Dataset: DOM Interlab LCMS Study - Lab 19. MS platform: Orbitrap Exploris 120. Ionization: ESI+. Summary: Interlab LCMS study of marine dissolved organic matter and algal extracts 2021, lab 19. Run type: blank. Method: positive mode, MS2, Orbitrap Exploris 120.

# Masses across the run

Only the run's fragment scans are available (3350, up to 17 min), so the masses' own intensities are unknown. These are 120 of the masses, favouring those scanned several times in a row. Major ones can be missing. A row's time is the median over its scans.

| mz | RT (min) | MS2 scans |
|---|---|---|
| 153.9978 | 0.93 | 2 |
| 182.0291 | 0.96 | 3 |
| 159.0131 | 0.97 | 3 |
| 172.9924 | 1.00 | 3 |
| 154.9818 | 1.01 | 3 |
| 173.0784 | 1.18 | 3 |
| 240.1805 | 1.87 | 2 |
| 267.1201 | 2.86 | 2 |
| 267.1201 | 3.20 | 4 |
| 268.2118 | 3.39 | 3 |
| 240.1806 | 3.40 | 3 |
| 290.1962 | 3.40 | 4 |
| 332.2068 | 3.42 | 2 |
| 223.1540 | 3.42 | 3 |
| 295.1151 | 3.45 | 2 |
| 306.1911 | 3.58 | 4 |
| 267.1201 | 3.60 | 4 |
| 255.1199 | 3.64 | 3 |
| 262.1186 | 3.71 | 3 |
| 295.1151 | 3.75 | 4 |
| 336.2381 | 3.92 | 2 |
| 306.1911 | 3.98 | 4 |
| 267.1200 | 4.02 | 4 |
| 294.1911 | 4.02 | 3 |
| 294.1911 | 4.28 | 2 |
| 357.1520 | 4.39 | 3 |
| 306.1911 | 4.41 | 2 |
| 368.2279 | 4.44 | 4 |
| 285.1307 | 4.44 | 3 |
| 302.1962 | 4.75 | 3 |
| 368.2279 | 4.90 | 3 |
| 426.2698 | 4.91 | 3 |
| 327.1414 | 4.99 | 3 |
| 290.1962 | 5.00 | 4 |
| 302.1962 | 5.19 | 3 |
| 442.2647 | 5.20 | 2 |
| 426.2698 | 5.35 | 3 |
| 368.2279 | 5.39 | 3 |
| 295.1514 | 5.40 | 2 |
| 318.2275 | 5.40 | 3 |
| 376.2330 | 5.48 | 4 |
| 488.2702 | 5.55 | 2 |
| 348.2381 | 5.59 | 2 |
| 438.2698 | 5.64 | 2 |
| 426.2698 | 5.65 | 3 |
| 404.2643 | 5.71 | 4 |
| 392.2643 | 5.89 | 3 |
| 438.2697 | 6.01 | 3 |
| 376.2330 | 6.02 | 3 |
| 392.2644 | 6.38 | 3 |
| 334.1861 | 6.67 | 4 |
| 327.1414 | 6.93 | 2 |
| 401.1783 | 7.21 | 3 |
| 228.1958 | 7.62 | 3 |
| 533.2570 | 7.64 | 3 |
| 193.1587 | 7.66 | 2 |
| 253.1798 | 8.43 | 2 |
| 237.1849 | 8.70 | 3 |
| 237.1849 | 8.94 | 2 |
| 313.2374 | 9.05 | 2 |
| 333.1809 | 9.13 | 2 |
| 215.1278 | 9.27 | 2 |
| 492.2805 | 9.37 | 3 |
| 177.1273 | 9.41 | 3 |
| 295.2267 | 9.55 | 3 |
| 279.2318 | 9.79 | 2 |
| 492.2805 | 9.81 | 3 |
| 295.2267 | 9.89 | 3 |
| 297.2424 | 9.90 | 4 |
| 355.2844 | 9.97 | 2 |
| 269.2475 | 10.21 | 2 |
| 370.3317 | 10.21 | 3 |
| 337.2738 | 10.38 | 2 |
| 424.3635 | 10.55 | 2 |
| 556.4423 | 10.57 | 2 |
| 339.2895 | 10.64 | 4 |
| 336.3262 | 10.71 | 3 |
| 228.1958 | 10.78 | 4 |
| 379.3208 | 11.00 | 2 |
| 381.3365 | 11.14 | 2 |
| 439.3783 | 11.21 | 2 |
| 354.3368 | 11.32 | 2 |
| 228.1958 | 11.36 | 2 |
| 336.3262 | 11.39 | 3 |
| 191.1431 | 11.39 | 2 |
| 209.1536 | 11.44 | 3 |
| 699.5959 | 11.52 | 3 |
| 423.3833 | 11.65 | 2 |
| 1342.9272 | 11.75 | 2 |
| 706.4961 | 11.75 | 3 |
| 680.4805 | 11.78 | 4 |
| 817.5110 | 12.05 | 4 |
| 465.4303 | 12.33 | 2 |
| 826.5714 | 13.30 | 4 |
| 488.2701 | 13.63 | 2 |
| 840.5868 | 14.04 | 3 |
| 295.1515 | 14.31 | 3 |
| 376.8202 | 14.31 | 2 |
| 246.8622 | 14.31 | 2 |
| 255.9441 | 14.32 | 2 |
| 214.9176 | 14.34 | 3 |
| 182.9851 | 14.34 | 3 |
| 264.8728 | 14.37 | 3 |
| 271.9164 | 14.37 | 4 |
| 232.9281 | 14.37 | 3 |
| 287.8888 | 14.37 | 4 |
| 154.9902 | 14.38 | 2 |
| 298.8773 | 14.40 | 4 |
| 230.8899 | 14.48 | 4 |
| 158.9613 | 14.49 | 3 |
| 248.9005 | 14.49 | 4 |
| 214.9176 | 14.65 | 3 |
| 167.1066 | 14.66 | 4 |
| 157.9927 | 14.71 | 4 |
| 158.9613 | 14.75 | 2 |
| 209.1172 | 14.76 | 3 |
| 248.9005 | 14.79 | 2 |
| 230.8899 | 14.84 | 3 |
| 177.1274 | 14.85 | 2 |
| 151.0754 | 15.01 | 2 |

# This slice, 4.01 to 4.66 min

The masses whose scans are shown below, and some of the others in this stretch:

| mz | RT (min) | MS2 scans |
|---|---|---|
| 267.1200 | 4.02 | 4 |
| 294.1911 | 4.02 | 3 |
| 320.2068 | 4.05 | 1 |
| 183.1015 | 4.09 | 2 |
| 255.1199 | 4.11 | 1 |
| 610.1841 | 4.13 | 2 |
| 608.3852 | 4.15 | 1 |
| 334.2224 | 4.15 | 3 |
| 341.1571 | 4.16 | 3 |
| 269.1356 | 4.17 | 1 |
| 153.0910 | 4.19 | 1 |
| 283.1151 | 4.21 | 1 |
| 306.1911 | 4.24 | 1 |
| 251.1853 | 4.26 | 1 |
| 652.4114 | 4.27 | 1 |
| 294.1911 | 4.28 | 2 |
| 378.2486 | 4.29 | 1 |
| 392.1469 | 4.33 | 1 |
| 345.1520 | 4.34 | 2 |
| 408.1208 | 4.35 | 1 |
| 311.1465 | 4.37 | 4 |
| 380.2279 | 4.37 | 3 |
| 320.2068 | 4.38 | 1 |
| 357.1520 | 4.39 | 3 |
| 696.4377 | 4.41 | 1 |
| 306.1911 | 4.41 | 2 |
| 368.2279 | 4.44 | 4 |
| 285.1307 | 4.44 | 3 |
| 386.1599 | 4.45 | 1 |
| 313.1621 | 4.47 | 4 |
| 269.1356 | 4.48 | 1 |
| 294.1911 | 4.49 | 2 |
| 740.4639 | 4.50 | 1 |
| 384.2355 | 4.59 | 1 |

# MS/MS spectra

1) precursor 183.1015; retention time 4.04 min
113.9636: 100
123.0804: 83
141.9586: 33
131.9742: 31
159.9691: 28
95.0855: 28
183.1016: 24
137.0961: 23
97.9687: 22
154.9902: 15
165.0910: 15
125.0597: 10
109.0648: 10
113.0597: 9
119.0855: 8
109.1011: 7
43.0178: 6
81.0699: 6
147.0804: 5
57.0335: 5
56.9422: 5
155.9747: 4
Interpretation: Composition C10H15O3+; not identified further. A better scan would help confirm this. Some main peaks are unassigned, so the spectrum may be mixed.

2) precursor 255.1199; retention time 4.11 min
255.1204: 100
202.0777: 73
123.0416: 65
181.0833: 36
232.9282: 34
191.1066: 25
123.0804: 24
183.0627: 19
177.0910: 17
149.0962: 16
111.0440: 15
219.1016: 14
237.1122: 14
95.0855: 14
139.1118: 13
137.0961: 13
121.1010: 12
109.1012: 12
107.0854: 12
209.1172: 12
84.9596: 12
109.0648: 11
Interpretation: Tentative composition C11H20NaO5+. The call may need more than this one scan. (p = 0.53).
Assigned peaks:
- 255.1204 precursor
- 183.0627 C7H12NaO4+
- 181.0833 C8H14NaO3+
- 177.0910 C11H13O2+
- 149.0962 C10H13O+
- 139.1118 C9H15O+
- 123.0416 C5H8NaO2+
- 111.0440 C6H7O2+
- 109.1012 C8H13+
- 109.0648 C7H9O+
- 107.0854 C8H11+
- 95.0855 C7H11+

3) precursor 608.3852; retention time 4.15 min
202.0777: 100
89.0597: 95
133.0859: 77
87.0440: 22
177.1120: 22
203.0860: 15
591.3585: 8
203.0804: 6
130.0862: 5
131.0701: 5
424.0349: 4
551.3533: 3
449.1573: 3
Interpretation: [M+NH4]+ of C26H54O14; a weak lead is HO-PEG13-OH, OCCOCCOCCOCCOCCOCCOCCOCCOCCOCCOCCOCCOCCO or something close to it. (p = 0.64).
Possible structures for C26H54O14 [M+NH4]+ (probability):
- HO-PEG13-OH, OCCOCCOCCOCCOCCOCCOCCOCCOCCOCCOCCOCCOCCO (0.38)
- other (0.62)
Assigned peaks:
- 591.3585 C26H55O14+
- 203.0860 C16H11+
- 177.1120 C8H17O4+
- 133.0859 C6H13O3+
- 131.0701 C6H11O3+
- 89.0597 C4H9O2+
- 87.0440 C4H7O2+

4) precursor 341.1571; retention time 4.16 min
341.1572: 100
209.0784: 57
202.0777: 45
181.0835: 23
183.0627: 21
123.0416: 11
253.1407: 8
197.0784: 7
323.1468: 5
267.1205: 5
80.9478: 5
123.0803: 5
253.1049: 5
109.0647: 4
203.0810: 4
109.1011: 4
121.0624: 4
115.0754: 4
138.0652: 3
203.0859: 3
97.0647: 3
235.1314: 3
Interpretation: C15H26NaO7+; most likely C15H26O7 as [M+Na]+. No structure assigned. (p = 0.80).
Assigned peaks:
- 341.1572 precursor
- 323.1468 C15H24NaO6+
- 267.1205 C12H20NaO5+
- 253.1407 C12H22NaO4+
- 253.1049 C11H18NaO5+
- 209.0784 C9H14NaO4+
- 197.0784 C8H14NaO4+
- 183.0627 C7H12NaO4+
- 181.0835 C8H14NaO3+
- 123.0416 C5H8NaO2+
- 121.0624 C6H10NaO+
- 115.0754 C6H11O2+
- 109.1011 C8H13+
- 109.0647 C7H9O+
- 97.0647 C6H9O+

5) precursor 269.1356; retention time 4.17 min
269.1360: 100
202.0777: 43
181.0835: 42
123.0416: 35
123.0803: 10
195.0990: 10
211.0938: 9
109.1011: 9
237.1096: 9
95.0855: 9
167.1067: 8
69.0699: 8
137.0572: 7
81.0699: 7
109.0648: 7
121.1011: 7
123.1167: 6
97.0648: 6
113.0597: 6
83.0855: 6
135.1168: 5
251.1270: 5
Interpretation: Losses from the precursor: CH4O to 237.1096. Small ions: 113.0597 C6H9O2+, 109.1011 C8H13+, 97.0648 C6H9O+, 95.0855 C7H11+, 83.0855 C6H11+, 81.0699 C6H9+, 69.0699 C5H9+.

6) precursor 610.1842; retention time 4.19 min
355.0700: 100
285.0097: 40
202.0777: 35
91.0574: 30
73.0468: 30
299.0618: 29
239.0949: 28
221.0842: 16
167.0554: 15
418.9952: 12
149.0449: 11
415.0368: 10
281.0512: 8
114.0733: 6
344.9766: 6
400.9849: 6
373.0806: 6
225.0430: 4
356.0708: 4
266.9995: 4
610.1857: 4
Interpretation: Likely siloxane background ion. (p = 0.95)

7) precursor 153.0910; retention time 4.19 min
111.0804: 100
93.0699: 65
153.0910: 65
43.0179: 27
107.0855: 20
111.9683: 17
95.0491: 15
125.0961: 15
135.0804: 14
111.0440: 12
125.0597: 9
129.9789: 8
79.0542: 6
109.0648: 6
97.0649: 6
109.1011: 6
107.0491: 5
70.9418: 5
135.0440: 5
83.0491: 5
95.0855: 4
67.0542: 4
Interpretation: Composition C9H13O2+; not identified further. (p = 1.00).
Assigned peaks:
- 153.0910 precursor
- 135.0804 C9H11O+
- 125.0597 C7H9O2+
- 111.0804 C7H11O+
- 111.0440 C6H7O2+
- 109.1011 C8H13+
- 109.0648 C7H9O+
- 107.0855 C8H11+
- 107.0491 C7H7O+
- 97.0649 C6H9O+
- 95.0855 C7H11+
- 95.0491 C6H7O+
- 93.0699 C7H9+
- 83.0491 C5H7O+
- 79.0542 C6H7+
- 67.0542 C5H7+
- 43.0179 C2H3O+

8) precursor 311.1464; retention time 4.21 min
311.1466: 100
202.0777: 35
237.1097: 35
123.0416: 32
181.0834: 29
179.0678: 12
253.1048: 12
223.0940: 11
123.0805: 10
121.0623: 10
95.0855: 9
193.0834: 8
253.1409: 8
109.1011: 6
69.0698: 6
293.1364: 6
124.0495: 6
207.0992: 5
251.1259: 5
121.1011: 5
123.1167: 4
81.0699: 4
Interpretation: Tentative composition C14H24NaO6+. (p = 0.65).
Assigned peaks:
- 311.1466 precursor
- 293.1364 C14H22NaO5+
- 253.1409 C12H22NaO4+
- 253.1048 C11H18NaO5+
- 251.1259 C12H20NaO4+
- 237.1097 C11H18NaO4+
- 223.0940 C10H16NaO4+
- 207.0992 C10H16NaO3+
- 193.0834 C9H14NaO3+
- 181.0834 C8H14NaO3+
- 179.0678 C8H12NaO3+
- 123.0416 C5H8NaO2+
- 121.0623 C6H10NaO+
- 109.1011 C8H13+
- 95.0855 C7H11+
- 81.0699 C6H9+
- 69.0698 C5H9+

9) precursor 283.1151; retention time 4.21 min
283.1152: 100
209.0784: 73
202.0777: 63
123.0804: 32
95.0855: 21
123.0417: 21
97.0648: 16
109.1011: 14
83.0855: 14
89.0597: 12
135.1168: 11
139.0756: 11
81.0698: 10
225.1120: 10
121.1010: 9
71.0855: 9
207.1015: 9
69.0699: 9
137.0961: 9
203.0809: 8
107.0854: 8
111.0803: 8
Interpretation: Tentative composition C12H20NaO6+. (p = 0.65).
Assigned peaks:
- 283.1152 precursor
- 225.1120 C12H17O4+
- 209.0784 C9H14NaO4+
- 207.1015 C12H15O3+
- 139.0756 C8H11O2+
- 135.1168 C10H15+
- 123.0417 C5H8NaO2+
- 111.0803 C7H11O+
- 109.1011 C8H13+
- 107.0854 C8H11+
- 97.0648 C6H9O+
- 95.0855 C7H11+
- 89.0597 C4H9O2+
- 83.0855 C6H11+
- 81.0698 C6H9+
- 71.0855 C5H11+
- 69.0699 C5H9+

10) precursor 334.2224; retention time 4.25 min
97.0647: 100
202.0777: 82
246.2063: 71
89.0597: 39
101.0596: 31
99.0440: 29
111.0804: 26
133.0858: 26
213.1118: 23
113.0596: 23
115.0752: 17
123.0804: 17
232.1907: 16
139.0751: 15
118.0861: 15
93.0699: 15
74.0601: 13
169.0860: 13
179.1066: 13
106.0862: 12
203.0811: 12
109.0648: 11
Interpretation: Tentative composition C16H32NO6+. (p = 0.82).
Assigned peaks:
- 246.2063 C13H28NO3+
- 232.1907 C12H26NO3+
- 179.1066 C11H15O2+
- 169.0860 C9H13O3+
- 139.0751 C8H11O2+
- 133.0858 C6H13O3+
- 115.0752 C6H11O2+
- 113.0596 C6H9O2+
- 111.0804 C7H11O+
- 109.0648 C7H9O+
- 101.0596 C5H9O2+
- 99.0440 C5H7O2+
- 97.0647 C6H9O+
- 93.0699 C7H9+
- 89.0597 C4H9O2+

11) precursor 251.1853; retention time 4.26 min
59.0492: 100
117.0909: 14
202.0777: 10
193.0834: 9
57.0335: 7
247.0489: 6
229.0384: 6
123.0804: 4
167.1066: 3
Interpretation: C12H27O5+; most likely C12H26O5 as [M+H]+. No structure assigned. (p = 0.93). Likely class: Organooxygen compounds.
Possible structures for C12H26O5 [M+H]+ (probability):
- Tetrapropylene glycol, CC(O)COC(C)COC(C)COC(C)CO (0.48)
- CC(O)COCC(C)OC(C)COCC(C)O (0.05)
- 1-[2-[2-(2-hydroxypropoxy)propoxy]propoxy]propan-2-ol, CC(O)COCC(C)OCC(C)OCC(C)O (0.04)
- CC(O)COC(C)COCC(C)OCC(C)O (0.04)
- other (0.39)
Assigned peaks:
- 117.0909 C6H13O2+
- 59.0492 C3H7O+
- 57.0335 C3H5O+

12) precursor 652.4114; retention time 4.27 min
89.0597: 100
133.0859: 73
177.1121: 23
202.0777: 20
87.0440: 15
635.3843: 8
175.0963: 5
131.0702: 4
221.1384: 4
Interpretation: Formula C28H58O15, ion [M+NH4]+. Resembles HO-PEG14-OH (O(CCO)CCOCCOCCOCCOCCOCCOCCOCCOCCOCCOCCOCCOCCO) but not peak for peak; possibly an isomer.
Assigned peaks:
- 221.1384 C10H21O5+
- 177.1121 C8H17O4+
- 175.0963 C8H15O4+
- 133.0859 C6H13O3+
- 131.0702 C6H11O3+
- 89.0597 C4H9O2+
- 87.0440 C4H7O2+

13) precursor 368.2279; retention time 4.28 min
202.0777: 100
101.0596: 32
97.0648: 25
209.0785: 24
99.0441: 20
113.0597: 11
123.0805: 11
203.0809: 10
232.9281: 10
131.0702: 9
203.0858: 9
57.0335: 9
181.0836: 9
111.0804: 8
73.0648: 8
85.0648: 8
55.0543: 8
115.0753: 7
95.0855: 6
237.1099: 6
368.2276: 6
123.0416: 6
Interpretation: C16H34NO8+; most likely C16H30O8 as [M+NH4]+. No structure assigned.

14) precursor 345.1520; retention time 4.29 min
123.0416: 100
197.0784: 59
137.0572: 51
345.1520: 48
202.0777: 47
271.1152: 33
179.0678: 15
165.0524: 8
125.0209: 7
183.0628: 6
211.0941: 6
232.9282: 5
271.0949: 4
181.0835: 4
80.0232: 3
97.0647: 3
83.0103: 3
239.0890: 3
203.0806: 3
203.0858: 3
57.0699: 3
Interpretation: C14H26NaO8+; most likely C14H26O8 as [M+Na]+. No structure assigned. (p = 0.76).
Assigned peaks:
- 345.1520 precursor
- 271.1152 C11H20NaO6+
- 211.0941 C9H16NaO4+
- 197.0784 C8H14NaO4+
- 183.0628 C7H12NaO4+
- 181.0835 C8H14NaO3+
- 179.0678 C8H12NaO3+
- 165.0524 C7H10NaO3+
- 137.0572 C6H10NaO2+
- 125.0209 C4H6NaO3+
- 123.0416 C5H8NaO2+

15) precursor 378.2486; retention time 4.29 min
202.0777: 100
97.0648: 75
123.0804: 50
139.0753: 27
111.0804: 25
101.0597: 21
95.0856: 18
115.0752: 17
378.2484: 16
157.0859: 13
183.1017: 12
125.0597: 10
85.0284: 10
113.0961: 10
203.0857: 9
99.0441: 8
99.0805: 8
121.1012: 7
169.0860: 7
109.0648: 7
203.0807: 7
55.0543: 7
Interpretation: C18H36NO7+; most likely C18H32O7 as [M+NH4]+. No structure assigned. (p = 0.72).
Assigned peaks:
- 378.2484 precursor
- 183.1017 C10H15O3+
- 169.0860 C9H13O3+
- 157.0859 C8H13O3+
- 139.0753 C8H11O2+
- 125.0597 C7H9O2+
- 115.0752 C6H11O2+
- 113.0961 C7H13O+
- 111.0804 C7H11O+
- 109.0648 C7H9O+
- 101.0597 C5H9O2+
- 99.0805 C6H11O+
- 99.0441 C5H7O2+
- 97.0648 C6H9O+
- 95.0856 C7H11+
- 85.0284 C4H5O2+
- 55.0543 C4H7+

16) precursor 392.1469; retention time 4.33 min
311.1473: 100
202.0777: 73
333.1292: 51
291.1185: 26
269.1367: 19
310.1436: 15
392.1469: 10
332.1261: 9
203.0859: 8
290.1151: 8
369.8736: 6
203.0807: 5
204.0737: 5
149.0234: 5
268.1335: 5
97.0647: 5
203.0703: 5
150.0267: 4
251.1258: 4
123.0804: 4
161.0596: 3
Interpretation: Composition C21H23NNaO5+; not identified further. Another ion of the same compound would help confirm this.

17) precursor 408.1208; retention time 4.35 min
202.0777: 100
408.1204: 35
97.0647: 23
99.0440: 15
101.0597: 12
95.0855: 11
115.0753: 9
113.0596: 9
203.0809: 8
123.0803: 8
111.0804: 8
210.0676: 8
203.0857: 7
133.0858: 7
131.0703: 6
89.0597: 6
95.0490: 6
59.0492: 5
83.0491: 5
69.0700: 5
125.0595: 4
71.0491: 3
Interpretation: [M+K]+ of C21H23NO5; a weak lead is Diacetylmorphine (Heroin), CC(=O)Oc1ccc2c3c1OC1C(OC(C)=O)C=CC4C(C2)N(C)CCC341 or something close to it. Another ion of the same compound would help confirm this. (p = 0.54).
Assigned peaks:
- 408.1204 precursor
- 210.0676 C12H13KN+
- 203.0857 C16H11+
- 131.0703 C6H11O3+
- 115.0753 C6H11O2+
- 113.0596 C6H9O2+
- 111.0804 C7H11O+
- 101.0597 C5H9O2+
- 99.0440 C5H7O2+
- 97.0647 C6H9O+
- 95.0855 C7H11+
- 95.0490 C6H7O+
- 83.0491 C5H7O+
- 69.0700 C5H9+
- 59.0492 C3H7O+

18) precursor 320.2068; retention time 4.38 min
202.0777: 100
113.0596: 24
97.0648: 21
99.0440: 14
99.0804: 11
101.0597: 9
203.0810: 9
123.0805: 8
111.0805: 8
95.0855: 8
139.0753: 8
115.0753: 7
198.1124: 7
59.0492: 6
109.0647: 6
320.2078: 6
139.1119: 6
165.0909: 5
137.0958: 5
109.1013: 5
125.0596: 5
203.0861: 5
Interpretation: Tentative composition C15H30NO6+. The call may need more than this one scan. Some main peaks are unassigned, so the spectrum may be mixed.

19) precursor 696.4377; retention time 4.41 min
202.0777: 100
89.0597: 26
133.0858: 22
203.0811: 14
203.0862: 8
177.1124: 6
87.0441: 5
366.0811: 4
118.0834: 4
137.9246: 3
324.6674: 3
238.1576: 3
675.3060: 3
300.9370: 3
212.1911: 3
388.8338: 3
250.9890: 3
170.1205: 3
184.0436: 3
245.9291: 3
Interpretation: Likely HO-PEG15-OH, OCCOCCOCCOCCOCCOCCOCCOCCOCCOCCOCCOCCOCCOCCOCCO (C30H62O16, [M+NH4]+). (p = 0.81).
Possible structures for C30H62O16 [M+NH4]+ (probability):
- HO-PEG15-OH, OCCOCCOCCOCCOCCOCCOCCOCCOCCOCCOCCOCCOCCOCCOCCO (0.81)
- other (0.19)
Assigned peaks:
- 203.0862 C16H11+
- 177.1124 C8H17O4+ (piece *CCOCCOCCOCCO)
- 133.0858 C6H13O3+ (piece *CCOCCOCCO)
- 89.0597 C4H9O2+ (piece *CCOCCO)
- 87.0441 C4H7O2+

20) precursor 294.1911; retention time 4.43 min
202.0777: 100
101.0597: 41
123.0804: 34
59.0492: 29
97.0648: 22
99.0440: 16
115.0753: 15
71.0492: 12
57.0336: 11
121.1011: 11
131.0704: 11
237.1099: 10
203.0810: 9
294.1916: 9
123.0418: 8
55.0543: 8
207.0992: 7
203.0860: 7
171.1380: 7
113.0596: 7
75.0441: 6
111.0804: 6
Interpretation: Tentative composition C13H28NO6+. (p = 0.60).
Assigned peaks:
- 294.1916 precursor
- 171.1380 C10H19O2+
- 131.0704 C6H11O3+
- 115.0753 C6H11O2+
- 113.0596 C6H9O2+
- 111.0804 C7H11O+
- 101.0597 C5H9O2+
- 99.0440 C5H7O2+
- 97.0648 C6H9O+
- 75.0441 C3H7O2+
- 71.0492 C4H7O+
- 59.0492 C3H7O+
- 57.0336 C3H5O+
- 55.0543 C4H7+

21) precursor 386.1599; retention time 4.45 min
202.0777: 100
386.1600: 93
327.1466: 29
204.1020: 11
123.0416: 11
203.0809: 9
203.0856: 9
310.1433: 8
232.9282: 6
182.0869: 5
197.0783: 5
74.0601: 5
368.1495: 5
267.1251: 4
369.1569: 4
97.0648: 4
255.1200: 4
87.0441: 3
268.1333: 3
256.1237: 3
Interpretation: Tentative composition C21H24NO6+. (p = 0.58).
Assigned peaks:
- 386.1600 precursor
- 368.1495 C21H22NO5+
- 327.1466 C19H21NO4+•
- 310.1433 C19H20NO3+
- 204.1020 C12H14NO2+
- 203.0856 C16H11+
- 97.0648 C6H9O+
- 74.0601 C3H8NO+

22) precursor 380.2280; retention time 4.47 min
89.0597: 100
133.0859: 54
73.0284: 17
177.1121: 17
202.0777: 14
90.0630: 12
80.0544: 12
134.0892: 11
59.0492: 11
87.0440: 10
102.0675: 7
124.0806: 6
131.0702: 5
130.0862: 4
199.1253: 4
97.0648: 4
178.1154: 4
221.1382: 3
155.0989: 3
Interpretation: Tentative composition C17H34NO8+. (p = 0.58).
Assigned peaks:
- 177.1121 C8H17O4+
- 133.0859 C6H13O3+
- 131.0702 C6H11O3+
- 130.0862 C6H12NO2+
- 89.0597 C4H9O2+
- 87.0440 C4H7O2+
- 73.0284 C3H5O2+
- 59.0492 C3H7O+

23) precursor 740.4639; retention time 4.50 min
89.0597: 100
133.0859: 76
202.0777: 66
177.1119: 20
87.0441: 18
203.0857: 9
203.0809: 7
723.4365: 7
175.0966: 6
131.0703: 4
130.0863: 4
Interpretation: Likely HO-PEG16-OH, OCCOCCOCCOCCOCCOCCOCCOCCOCCOCCOCCOCCOCCOCCOCCOCCO (C32H66O17, [M+NH4]+). (p = 0.79).
Possible structures for C32H66O17 [M+NH4]+ (probability):
- HO-PEG16-OH, OCCOCCOCCOCCOCCOCCOCCOCCOCCOCCOCCOCCOCCOCCOCCOCCO (0.79)
- other (0.21)
Assigned peaks:
- 723.4365 C32H67O17+
- 203.0857 C16H11+
- 177.1119 C8H17O4+ (piece *CCOCCOCCOCCO)
- 175.0966 C8H15O4+
- 133.0859 C6H13O3+ (piece *CCOCCOCCO)
- 131.0703 C6H11O3+
- 89.0597 C4H9O2+ (piece *CCOCCO)
- 87.0441 C4H7O2+

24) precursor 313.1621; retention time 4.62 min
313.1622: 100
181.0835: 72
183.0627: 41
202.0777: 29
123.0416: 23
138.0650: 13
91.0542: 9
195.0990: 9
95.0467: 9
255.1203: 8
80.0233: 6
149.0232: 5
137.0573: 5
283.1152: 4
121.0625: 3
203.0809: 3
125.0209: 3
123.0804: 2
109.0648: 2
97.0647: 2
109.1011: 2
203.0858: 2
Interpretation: C14H26NaO6+; most likely C14H26O6 as [M+Na]+. No structure assigned. (p = 0.76).
Assigned peaks:
- 313.1622 precursor
- 283.1152 C12H20NaO6+
- 255.1203 C11H20NaO5+
- 195.0990 C9H16NaO3+
- 183.0627 C7H12NaO4+
- 181.0835 C8H14NaO3+
- 137.0573 C6H10NaO2+
- 123.0416 C5H8NaO2+
- 121.0625 C6H10NaO+
- 95.0467 C4H8NaO+
- 91.0542 C7H7+

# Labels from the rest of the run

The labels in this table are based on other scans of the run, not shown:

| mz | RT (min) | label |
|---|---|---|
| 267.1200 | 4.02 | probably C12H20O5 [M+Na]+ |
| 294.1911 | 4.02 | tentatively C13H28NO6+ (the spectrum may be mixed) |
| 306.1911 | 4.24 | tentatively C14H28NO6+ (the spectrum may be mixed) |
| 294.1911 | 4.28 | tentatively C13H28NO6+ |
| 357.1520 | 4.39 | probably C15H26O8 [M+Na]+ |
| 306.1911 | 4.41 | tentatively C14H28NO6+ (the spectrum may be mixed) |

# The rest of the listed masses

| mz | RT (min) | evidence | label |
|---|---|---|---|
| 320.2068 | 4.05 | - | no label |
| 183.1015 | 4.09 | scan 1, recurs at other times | probably C10H15O3+ (the spectrum may be mixed) (perhaps background, or a peak's tail) |
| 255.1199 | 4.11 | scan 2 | tentatively C11H20NaO5+ |
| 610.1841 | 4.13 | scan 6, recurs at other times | probably a siloxane background ion (perhaps background, or a peak's tail) |
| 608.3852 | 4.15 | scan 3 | tentatively HO-PEG13-OH or an isomer, C26H54O14 [M+NH4]+, usually a lab contaminant |
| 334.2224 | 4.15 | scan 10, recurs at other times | tentatively C16H32NO6+ (perhaps background, or a peak's tail) |
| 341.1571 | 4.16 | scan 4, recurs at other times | probably C15H26O7 [M+Na]+ (perhaps background, or a peak's tail) |
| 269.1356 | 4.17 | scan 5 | no label |
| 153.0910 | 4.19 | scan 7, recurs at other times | C9H13O2+ (perhaps background, or a peak's tail) |
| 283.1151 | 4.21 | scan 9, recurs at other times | tentatively C12H20NaO6+ (perhaps background, or a peak's tail) |
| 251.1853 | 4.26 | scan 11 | probably C12H26O5 [M+H]+ |
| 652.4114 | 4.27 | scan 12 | tentatively HO-PEG14-OH or an isomer, C28H58O15 [M+NH4]+, usually a lab contaminant |
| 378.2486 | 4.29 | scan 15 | probably C18H32O7 [M+NH4]+ |
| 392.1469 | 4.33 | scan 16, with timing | probably [M+Na]+ of the molecule that gives 408.1208 (tentatively Diacetylmorphine (Heroin) or an isomer) |
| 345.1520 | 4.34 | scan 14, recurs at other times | probably C14H26O8 [M+Na]+ (perhaps background, or a peak's tail) |
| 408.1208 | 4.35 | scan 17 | tentatively Diacetylmorphine (Heroin) or an isomer, C21H23NO5 [M+K]+ |
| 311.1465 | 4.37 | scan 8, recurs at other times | tentatively C14H24NaO6+ (perhaps background, or a peak's tail) |
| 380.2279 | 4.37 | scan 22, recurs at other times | tentatively C17H34NO8+ (perhaps background, or a peak's tail) |
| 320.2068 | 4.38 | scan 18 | tentatively C15H30NO6+ (the spectrum may be mixed) |
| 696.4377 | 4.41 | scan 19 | likely HO-PEG15-OH, C30H62O16 [M+NH4]+, usually a lab contaminant |
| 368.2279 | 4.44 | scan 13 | probably C16H30O8 [M+NH4]+ |
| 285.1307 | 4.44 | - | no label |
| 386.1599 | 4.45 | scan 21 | tentatively C21H24NO6+ |
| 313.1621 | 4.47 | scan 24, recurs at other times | probably C14H26O6 [M+Na]+ (perhaps background, or a peak's tail) |
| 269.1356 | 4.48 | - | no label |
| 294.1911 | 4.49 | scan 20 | tentatively C13H28NO6+ |
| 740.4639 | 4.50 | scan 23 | likely HO-PEG16-OH, C32H66O17 [M+NH4]+, usually a lab contaminant |
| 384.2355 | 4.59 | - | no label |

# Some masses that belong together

- At 4.35 min, 2 masses probably come from one molecule, tentatively Diacetylmorphine (Heroin) or an isomer (C21H23NO5): 408.1208 [M+K]+ and 392.1469 [M+Na]+.